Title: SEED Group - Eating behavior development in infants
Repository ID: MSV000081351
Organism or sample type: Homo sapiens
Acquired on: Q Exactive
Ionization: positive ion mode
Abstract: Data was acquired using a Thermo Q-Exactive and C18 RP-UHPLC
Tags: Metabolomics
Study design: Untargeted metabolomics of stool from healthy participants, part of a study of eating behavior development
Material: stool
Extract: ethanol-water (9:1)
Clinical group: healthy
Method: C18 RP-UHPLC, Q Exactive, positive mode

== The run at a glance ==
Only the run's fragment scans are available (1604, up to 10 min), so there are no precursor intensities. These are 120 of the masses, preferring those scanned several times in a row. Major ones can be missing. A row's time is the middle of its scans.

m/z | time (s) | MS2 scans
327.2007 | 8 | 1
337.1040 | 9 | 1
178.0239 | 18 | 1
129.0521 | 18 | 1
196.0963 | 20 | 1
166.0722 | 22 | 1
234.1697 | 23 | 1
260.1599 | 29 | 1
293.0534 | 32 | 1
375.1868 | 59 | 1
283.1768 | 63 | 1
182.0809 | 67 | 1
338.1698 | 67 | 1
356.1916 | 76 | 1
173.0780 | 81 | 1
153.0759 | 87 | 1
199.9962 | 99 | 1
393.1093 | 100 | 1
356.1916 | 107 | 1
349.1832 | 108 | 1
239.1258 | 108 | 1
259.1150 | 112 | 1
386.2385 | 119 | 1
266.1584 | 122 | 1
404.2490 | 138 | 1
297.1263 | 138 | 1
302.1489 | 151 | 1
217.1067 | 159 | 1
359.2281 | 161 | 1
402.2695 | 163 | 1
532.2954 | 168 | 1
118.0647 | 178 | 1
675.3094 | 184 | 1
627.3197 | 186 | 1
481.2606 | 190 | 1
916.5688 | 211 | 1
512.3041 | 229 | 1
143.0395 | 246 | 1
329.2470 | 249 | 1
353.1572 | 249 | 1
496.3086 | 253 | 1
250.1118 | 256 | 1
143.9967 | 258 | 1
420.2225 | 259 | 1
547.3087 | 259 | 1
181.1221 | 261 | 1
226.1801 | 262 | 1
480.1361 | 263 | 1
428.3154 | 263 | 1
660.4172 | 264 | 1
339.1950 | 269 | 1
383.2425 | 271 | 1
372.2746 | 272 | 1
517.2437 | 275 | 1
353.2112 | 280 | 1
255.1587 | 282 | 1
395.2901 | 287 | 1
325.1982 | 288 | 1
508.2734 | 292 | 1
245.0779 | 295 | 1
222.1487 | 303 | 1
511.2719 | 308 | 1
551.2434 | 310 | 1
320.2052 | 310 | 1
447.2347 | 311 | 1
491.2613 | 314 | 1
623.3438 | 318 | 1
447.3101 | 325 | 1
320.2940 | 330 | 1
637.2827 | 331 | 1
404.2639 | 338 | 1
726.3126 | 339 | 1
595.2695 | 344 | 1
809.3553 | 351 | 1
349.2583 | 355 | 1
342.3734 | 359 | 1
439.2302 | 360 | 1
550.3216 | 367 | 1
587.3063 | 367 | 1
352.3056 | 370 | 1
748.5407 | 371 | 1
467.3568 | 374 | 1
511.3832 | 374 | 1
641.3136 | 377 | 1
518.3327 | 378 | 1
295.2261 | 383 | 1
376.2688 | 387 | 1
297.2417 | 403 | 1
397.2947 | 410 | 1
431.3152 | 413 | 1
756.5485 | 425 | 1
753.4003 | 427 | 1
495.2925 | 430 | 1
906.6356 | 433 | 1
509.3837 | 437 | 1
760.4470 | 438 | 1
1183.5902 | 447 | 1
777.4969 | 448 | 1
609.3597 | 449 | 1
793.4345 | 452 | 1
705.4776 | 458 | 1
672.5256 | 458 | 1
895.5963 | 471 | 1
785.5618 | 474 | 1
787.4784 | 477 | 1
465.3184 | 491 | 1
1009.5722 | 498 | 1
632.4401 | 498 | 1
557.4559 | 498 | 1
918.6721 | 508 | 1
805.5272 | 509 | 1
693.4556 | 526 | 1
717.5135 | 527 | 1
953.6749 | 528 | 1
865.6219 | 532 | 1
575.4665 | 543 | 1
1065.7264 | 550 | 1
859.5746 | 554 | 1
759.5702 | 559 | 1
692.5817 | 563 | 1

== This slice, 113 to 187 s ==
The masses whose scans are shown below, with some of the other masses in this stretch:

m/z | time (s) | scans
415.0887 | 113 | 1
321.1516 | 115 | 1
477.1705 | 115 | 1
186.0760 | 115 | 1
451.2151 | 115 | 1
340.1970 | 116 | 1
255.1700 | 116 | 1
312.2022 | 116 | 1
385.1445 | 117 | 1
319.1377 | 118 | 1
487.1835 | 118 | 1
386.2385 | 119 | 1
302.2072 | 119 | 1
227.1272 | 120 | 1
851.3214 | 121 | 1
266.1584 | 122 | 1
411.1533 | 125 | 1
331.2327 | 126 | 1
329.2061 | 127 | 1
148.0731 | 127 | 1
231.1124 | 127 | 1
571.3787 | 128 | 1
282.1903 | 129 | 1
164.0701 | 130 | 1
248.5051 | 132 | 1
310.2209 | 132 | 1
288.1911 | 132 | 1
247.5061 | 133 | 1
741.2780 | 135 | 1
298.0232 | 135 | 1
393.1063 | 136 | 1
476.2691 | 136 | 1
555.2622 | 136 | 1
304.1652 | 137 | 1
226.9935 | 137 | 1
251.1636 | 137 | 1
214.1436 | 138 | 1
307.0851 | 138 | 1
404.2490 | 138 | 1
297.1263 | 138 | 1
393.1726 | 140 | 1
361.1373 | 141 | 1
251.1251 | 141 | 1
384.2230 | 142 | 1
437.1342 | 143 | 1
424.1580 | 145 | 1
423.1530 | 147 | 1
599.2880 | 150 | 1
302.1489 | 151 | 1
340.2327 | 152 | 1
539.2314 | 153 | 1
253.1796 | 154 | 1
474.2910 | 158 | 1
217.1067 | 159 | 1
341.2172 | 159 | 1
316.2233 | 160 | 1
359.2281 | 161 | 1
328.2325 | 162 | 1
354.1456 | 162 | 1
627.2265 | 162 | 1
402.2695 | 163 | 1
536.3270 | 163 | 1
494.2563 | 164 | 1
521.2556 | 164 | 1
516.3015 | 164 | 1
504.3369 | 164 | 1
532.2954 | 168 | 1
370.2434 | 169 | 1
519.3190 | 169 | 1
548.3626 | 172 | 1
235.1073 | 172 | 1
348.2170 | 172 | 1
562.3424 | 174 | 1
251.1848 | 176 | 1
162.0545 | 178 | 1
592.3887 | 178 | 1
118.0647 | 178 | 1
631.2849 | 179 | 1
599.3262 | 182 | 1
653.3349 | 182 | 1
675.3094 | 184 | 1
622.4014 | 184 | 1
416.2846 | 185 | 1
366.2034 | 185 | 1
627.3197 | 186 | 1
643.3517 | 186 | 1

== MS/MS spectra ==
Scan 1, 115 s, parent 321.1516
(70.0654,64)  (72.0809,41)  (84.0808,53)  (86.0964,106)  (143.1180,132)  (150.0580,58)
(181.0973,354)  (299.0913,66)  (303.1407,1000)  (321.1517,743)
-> Formula candidates: C10H21N6O6+ 0.72. Top candidate: [M+H]+ of C10H20N6O6. Under C10H21N6O6+: fragment formulas: 303.1407 C10H19N6O5+, 143.1180 C7H15N2O+, 86.0964 C5H12N+, 84.0808 C5H10N+, 72.0809 C4H10N+, 70.0654 C4H8N+. Losses from the precursor: H2O to 303.1407.

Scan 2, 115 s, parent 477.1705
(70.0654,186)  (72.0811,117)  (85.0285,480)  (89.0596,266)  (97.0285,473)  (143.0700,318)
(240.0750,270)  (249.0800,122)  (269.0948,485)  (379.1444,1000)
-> Small ions: 97.0285 C5H5O2+, 89.0596 C4H9O2+, 85.0285 C4H5O2+, 72.0811 C4H10N+, 70.0654 C4H8N+.

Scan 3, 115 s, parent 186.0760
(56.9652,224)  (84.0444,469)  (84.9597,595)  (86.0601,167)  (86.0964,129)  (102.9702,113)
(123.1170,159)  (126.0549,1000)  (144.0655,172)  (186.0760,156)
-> Ion formula C8H12NO4+; adduct and structure open. (p = 1.00).
Chance of each structure for C8H13NO5 [M+H-H2O]+: CC(=O)NC1C2OCC(O2)C(O)C1O (0.16); other (0.84)
Peak formulas, by exact mass: 186.0760: C8H12NO4+ (precursor); 144.0655: C6H10NO3+; 126.0549: C6H8NO2+; 86.0964: C5H12N+; 86.0601: C4H8NO+; 84.0444: C4H6NO+

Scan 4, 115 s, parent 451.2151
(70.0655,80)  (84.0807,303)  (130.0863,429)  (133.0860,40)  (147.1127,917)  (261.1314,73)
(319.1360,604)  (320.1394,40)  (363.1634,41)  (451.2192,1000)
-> Formula candidates: C25H31N4O2S+ 0.29. Small ions: 147.1127 C6H15N2O2+, 130.0863 C6H12NO2+, 84.0807 C5H10N+, 70.0655 C4H8N+.

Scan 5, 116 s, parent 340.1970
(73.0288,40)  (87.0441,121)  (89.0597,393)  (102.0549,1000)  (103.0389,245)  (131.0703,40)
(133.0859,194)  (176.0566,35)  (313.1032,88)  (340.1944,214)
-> Likely formula C14H29NO8 ([M+H]+, ion C14H30NO8+). (p = 0.97). Likely class: Carboxylic acids and derivatives.
Peak formulas, by exact mass: 340.1944: C14H30NO8+ (precursor); 103.0389: C4H7O3+; 102.0549: C4H8NO2+; 89.0597: C4H9O2+; 87.0441: C4H7O2+; 73.0288: C3H5O2+

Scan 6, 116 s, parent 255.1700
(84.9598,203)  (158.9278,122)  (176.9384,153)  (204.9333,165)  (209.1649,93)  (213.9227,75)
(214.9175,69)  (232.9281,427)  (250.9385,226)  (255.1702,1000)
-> Best ion formula, uncertain: C13H23N2O3+. This scan alone may not settle the call. Some main peaks are unassigned, so the spectrum may be mixed.

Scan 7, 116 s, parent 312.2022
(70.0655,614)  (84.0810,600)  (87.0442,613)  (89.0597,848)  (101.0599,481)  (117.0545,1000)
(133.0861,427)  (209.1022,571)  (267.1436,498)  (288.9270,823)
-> Best ion formula, uncertain: C13H30NO7+. This scan alone may not settle the call. (p = 0.85).
Peak formulas, by exact mass: 267.1436: C11H23O7+; 209.1022: C8H17O6+; 117.0545: C5H9O3+; 101.0599: C5H9O2+; 89.0597: C4H9O2+; 87.0442: C4H7O2+

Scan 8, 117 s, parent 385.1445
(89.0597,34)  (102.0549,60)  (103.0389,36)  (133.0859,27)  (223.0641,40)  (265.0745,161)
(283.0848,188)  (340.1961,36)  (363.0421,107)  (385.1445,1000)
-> Small ions: 103.0389 C4H7O3+, 102.0549 C4H8NO2+, 89.0597 C4H9O2+.

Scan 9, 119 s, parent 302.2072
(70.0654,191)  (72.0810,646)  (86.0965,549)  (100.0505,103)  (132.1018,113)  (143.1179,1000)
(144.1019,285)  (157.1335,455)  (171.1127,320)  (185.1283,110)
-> Likely formula C14H27N3O4 ([M+H]+, ion C14H28N3O4+). (p = 0.95).
Chance of each structure for C14H27N3O4 [M+H]+: Ala-Val-Ile, CCC(C)C(NC(=O)C(NC(=O)C(C)N)C(C)C)C(=O)O (0.17); Ala-Val-Leu, CC(C)CC(NC(=O)C(NC(=O)C(C)N)C(C)C)C(=O)O (0.12); other (0.71)
Peak formulas, by exact mass: 185.1283: C9H17N2O2+; 171.1127: C8H15N2O2+; 157.1335: C8H17N2O+; 144.1019: C7H14NO2+; 143.1179: C7H15N2O+; 132.1018: C6H14NO2+; 100.0505: C3H6N3O+; 86.0965: C5H12N+; 72.0810: C4H10N+; 70.0654: C4H8N+

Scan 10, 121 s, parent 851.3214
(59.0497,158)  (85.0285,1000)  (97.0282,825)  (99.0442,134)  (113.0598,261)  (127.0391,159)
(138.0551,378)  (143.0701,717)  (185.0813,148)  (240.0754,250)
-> Small ions: 143.0701 C7H11O3+, 138.0551 C7H8NO2+, 127.0391 C6H7O3+, 113.0598 C6H9O2+, 99.0442 C5H7O2+, 85.0285 C4H5O2+, 59.0497 C3H7O+.

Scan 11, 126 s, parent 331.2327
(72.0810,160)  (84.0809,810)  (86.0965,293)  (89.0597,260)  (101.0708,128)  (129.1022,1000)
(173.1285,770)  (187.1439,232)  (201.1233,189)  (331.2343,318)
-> Formula candidates: C15H31N4O4+ 0.84. Top candidate: [M+H]+ of C15H30N4O4. Under C15H31N4O4+: fragment formulas: 201.1233 C9H17N2O3+, 187.1439 C9H19N2O2+, 173.1285 C8H17N2O2+, 129.1022 C6H13N2O+, 101.0708 C4H9N2O+, 86.0965 C5H12N+, 84.0809 C5H10N+, 72.0810 C4H10N+.

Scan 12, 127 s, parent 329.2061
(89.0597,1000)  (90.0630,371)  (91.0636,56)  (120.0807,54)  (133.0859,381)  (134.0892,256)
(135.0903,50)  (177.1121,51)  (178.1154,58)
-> Small ions: 120.0807 C8H10N+, 89.0597 C4H9O2+.

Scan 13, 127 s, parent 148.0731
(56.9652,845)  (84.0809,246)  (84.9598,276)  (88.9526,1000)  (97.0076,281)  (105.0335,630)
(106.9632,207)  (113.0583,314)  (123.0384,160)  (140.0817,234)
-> Best ion formula, uncertain: C7H11NNaO+. This ion alone may not settle the call. Some main peaks are unassigned, so the spectrum may be mixed.

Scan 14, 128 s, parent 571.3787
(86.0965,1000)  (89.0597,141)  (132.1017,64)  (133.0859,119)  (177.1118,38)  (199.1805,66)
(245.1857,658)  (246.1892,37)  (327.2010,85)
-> Formula candidates: C26H55N2O11+ 0.14. Small ions: 89.0597 C4H9O2+, 86.0965 C5H12N+.

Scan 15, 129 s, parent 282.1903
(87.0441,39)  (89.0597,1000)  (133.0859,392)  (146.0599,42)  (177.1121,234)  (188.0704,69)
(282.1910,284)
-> [M+NH4]+ of C12H24O6, probably 18-Crown-6, C1COCCOCCOCCOCCOCCO1. (p = 0.79). Likely class: Organooxygen compounds.
Chance of each structure for C12H24O6 [M+NH4]+: 18-Crown-6, C1COCCOCCOCCOCCOCCO1 (0.79); other (0.21)
Peak formulas, by exact mass: 282.1910: C12H28NO6+ (precursor); 177.1121: C8H17O4+; 89.0597: C4H9O2+

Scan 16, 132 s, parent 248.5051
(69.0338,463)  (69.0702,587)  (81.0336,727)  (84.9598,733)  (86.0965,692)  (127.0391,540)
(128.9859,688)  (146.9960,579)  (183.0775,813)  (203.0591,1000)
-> Unassigned.

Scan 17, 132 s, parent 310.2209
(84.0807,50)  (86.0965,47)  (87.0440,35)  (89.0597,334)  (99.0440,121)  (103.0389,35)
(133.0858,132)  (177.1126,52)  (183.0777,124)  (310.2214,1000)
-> Best ion formula, uncertain: C14H32NO6+. This scan alone may not settle the call. (p = 0.61).
Peak formulas, by exact mass: 310.2214: C14H32NO6+ (precursor); 177.1126: C8H17O4+; 103.0389: C4H7O3+; 99.0440: C5H7O2+; 89.0597: C4H9O2+; 87.0440: C4H7O2+; 86.0965: C5H12N+; 84.0807: C5H10N+

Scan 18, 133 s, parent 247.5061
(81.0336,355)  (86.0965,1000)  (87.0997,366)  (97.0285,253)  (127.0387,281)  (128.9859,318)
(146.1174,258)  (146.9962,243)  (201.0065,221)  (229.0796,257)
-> Not annotated.

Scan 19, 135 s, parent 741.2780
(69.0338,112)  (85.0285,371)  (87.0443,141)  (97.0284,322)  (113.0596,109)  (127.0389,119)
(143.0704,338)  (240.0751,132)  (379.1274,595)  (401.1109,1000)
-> Small ions: 143.0704 C7H11O3+, 127.0389 C6H7O3+, 113.0596 C6H9O2+, 97.0284 C5H5O2+, 87.0443 C4H7O2+, 85.0285 C4H5O2+, 69.0338 C4H5O+.

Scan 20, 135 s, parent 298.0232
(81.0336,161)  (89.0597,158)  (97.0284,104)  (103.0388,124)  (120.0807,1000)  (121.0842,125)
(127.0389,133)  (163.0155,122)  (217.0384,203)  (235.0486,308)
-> Small ions: 127.0389 C6H7O3+, 103.0388 C4H7O3+, 97.0284 C5H5O2+, 89.0597 C4H9O2+, 81.0336 C5H5O+.

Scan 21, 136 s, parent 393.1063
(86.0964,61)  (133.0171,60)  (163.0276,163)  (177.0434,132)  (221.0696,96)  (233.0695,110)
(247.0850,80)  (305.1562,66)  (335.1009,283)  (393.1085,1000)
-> Formula candidates: C13H21N4O8S+ 0.36. Small ions: 86.0964 C5H12N+.

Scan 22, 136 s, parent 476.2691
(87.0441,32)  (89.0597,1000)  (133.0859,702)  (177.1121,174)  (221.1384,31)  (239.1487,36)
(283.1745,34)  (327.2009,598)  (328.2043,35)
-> Likely formula C19H38O12 ([M+NH4]+, ion C19H42NO12+). (p = 0.79).
Chance of each structure for C19H38O12 [M+NH4]+: OCCOCCOCCOCCOCCOCCOCCOC1OCC(O)C(O)C1O (in silico) (0.14); OCCOCCOCCOCCOCCOCCOCCOC1OC(CO)C(O)C1O (in silico) (0.03); other (0.83)
Peak formulas, by exact mass: 327.2009: C14H31O8+; 177.1121: C8H17O4+; 89.0597: C4H9O2+

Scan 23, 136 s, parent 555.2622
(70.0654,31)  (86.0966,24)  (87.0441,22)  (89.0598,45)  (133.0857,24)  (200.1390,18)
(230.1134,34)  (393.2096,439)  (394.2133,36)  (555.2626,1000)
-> Likely formula C22H44O14 ([M+Na]+, ion C22H44NaO14+). (p = 0.75).
Chance of each structure for C22H44O14 [M+Na]+: OCCOCCOCCOCCOCCOCCOCCOCCOC1OC(CO)C(O)C(O)C1O (in silico) (0.18); other (0.82)
Peak formulas, by exact mass: 555.2626: C22H44NaO14+ (precursor); 393.2096: C16H34NaO9+; 89.0598: C4H9O2+; 87.0441: C4H7O2+

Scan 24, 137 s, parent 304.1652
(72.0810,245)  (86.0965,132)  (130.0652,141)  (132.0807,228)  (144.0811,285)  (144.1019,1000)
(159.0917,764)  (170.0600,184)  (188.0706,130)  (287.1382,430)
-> Tentatively tryptophylvaline, CC(C)C(NC(=O)C(N)Cc1c[nH]c2ccccc12)C(=O)O or a related isomer (C16H21N3O3, [M+H]+). This scan alone may not settle the call. (p = 0.69).
Peak formulas, by exact mass: 287.1382: C16H19N2O3+; 188.0706: C11H10NO2+; 170.0600: C11H8NO+; 159.0917: C10H11N2+; 144.1019: C7H14NO2+; 144.0811: C10H10N+; 132.0807: C9H10N+; 130.0652: C9H8N+; 86.0965: C5H12N+; 72.0810: C4H10N+

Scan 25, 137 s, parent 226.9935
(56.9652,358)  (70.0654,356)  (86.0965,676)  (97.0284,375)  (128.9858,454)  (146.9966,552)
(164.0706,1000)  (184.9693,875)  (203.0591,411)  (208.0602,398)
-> No annotation.

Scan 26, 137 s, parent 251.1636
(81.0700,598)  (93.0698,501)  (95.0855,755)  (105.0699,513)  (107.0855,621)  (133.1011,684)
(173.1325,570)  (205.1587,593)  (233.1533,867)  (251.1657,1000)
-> Losses from the precursor: H2O to 233.1533, CH2O2 to 205.1587. Small ions: 173.1325 C13H17+, 107.0855 C8H11+, 105.0699 C8H9+, 95.0855 C7H11+, 93.0698 C7H9+, 81.0700 C6H9+.

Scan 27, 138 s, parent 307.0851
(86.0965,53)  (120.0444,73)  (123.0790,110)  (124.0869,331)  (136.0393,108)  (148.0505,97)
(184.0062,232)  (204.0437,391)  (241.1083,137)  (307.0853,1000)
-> [M+H]+ of C13H14N4O3S, probably Cc1cc(C)nc(NS(=O)(=O)c2ccc(NC=O)cc2)n1. (p = 0.72). Likely class: Benzene and substituted derivatives.
Chance of each structure for C13H14N4O3S [M+H]+: Cc1cc(C)nc(NS(=O)(=O)c2ccc(NC=O)cc2)n1 (0.72); other (0.28)
Peak formulas, by exact mass: 307.0853: C13H15N4O3S+ (precursor); 241.1083: C13H13N4O+; 204.0437: C6H10N3O3S+; 184.0062: C7H6NO3S+ (piece *S(=O)(=O)c1ccc(NC=O)cc1); 148.0505: C7H6N3O+; 136.0393: C7H6NO2+; 124.0869: C6H10N3+ (piece *Nc1nc(C)cc(C)n1); 123.0790: C6H9N3+•; 120.0444: C7H6NO+ (piece *c1ccc(NC=O)cc1)

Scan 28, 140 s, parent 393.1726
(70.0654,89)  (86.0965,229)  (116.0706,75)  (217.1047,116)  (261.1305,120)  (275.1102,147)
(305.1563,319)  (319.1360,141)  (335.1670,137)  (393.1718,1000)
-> Losses from the precursor: C5H8O4 to 261.1305. Small ions: 116.0706 C5H10NO2+, 86.0965 C5H12N+, 70.0654 C4H8N+.

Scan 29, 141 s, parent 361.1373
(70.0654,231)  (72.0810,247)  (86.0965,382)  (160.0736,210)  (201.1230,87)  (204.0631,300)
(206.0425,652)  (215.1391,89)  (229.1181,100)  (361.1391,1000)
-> Best ion formula, uncertain: C18H21N2O6+. The call may need more than this one scan. (p = 0.55).
Peak formulas, by exact mass: 361.1391: C18H21N2O6+ (precursor); 229.1181: C10H17N2O4+; 86.0965: C5H12N+; 72.0810: C4H10N+; 70.0654: C4H8N+

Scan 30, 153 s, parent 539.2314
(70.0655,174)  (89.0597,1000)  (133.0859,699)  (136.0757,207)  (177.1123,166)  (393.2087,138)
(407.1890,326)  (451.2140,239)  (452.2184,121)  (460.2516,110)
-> Losses from the precursor: C5H8O4 to 407.1890. Small ions: 136.0757 C8H10NO+, 89.0597 C4H9O2+, 70.0655 C4H8N+.

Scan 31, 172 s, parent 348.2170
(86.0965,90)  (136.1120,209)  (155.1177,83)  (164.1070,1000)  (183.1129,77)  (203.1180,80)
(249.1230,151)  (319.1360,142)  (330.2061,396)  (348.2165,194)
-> Ion formula C20H30NO4+; adduct and structure open. (p = 0.99).
Peak formulas, by exact mass: 348.2165: C20H30NO4+ (precursor); 330.2061: C20H28NO3+; 164.1070: C10H14NO+; 136.1120: C9H14N+; 86.0965: C5H12N+

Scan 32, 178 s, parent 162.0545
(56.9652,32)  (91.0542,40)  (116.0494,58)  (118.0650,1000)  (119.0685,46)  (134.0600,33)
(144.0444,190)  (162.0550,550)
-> C9H7NO2, seen as [M+H]+. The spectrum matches Indole-3-carboxylic acid, O=C(O)c1c[nH]c2ccccc12 (MSI level 2). (Organoheterocyclic compounds / Indoles and derivatives).
Peak formulas, by exact mass: 162.0550: C9H8NO2+ (precursor); 144.0444: C9H6NO+; 134.0600: C8H8NO+; 118.0650: C8H8N+; 116.0494: C8H6N+; 91.0542: C7H7+

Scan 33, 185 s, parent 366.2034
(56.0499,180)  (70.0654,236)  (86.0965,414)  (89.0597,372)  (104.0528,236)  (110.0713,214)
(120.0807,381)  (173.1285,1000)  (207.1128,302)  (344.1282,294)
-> Small ions: 173.1285 C8H17N2O2+, 120.0807 C8H10N+, 110.0713 C5H8N3+, 89.0597 C4H9O2+, 86.0965 C5H12N+, 70.0654 C4H8N+, 56.0499 C3H6N+.

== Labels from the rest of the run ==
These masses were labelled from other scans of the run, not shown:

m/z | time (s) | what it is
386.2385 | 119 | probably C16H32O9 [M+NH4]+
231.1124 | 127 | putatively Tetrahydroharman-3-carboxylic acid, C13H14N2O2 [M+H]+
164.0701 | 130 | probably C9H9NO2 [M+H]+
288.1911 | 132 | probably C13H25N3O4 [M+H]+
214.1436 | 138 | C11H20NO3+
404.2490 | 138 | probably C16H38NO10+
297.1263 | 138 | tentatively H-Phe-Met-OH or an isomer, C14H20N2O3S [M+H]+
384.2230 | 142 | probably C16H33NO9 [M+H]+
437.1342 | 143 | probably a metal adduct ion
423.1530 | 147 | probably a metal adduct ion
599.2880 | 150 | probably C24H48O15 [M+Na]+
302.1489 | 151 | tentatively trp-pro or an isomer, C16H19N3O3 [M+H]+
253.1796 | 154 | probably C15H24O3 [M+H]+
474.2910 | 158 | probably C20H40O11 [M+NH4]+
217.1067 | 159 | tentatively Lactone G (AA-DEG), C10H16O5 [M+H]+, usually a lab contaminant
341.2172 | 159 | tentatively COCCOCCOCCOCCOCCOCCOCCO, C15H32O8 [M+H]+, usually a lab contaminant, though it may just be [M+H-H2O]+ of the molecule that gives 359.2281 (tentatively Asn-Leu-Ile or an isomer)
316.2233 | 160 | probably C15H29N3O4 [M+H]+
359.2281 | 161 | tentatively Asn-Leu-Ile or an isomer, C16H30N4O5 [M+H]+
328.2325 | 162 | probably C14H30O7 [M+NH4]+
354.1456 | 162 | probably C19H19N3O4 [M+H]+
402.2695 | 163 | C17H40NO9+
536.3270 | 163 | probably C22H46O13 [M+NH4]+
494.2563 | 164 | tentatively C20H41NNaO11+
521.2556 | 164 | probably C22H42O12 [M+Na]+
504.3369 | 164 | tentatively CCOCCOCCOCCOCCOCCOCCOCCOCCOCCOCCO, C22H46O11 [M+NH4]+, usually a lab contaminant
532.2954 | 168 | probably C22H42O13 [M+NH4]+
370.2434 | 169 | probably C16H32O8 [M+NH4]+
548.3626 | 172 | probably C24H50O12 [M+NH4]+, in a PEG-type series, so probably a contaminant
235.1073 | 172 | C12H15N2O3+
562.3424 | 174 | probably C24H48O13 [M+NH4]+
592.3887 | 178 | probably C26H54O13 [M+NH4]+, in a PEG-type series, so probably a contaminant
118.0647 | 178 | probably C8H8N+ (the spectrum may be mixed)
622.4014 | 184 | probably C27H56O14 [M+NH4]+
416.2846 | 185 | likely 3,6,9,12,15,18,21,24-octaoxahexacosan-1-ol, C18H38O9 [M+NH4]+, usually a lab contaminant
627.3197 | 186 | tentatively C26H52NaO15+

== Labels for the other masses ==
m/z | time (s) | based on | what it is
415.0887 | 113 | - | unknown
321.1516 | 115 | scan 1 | unknown
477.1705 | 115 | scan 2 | unknown
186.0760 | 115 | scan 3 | C8H12NO4+
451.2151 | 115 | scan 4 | unknown
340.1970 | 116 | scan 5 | probably C14H29NO8 [M+H]+
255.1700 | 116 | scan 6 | tentatively C13H23N2O3+ (the spectrum may be mixed)
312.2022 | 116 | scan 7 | tentatively C13H30NO7+
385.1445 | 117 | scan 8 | unknown
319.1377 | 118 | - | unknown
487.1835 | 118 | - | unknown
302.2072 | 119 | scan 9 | probably C14H27N3O4 [M+H]+
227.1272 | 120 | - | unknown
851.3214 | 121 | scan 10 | unknown
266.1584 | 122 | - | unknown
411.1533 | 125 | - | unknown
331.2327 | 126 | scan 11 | unknown
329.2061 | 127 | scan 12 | unknown
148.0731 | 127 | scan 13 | tentatively C7H11NNaO+ (the spectrum may be mixed)
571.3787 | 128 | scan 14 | unknown
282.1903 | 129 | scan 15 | likely 18-Crown-6, C12H24O6 [M+NH4]+, usually a lab contaminant
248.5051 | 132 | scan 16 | unknown
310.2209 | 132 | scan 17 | tentatively C14H32NO6+
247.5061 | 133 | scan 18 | unknown
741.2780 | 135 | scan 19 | unknown
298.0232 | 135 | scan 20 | unknown
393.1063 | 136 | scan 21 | unknown
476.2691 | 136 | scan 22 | probably C19H38O12 [M+NH4]+
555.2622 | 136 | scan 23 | probably C22H44O14 [M+Na]+
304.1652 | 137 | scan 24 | tentatively tryptophylvaline or an isomer, C16H21N3O3 [M+H]+
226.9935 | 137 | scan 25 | unknown
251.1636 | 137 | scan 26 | unknown
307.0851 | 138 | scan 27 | likely Cc1cc(C)nc(NS(=O)(=O)c2ccc(NC=O)cc2)n1, C13H14N4O3S [M+H]+
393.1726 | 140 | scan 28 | unknown
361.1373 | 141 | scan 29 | tentatively C18H21N2O6+
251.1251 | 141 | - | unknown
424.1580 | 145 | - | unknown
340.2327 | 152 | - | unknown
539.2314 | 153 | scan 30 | unknown
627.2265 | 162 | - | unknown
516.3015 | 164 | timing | probably [M+NH4]+ of the molecule that gives 521.2556 (C22H42O12)
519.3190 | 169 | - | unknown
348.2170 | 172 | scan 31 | C20H30NO4+
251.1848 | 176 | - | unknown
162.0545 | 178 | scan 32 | putatively Indole-3-carboxylic acid, C9H7NO2 [M+H]+
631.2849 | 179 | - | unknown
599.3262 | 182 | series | likely an ethoxylated polymer, one of a series 44.026 Da apart in neutral mass
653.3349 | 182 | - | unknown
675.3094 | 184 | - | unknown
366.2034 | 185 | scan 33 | unknown
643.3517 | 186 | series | likely an ethoxylated polymer, one of a series 44.026 Da apart in neutral mass

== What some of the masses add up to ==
- At 164 s, 2 masses probably come from one molecule, C22H42O12: 521.2556 [M+Na]+ and 516.3015 [M+NH4]+.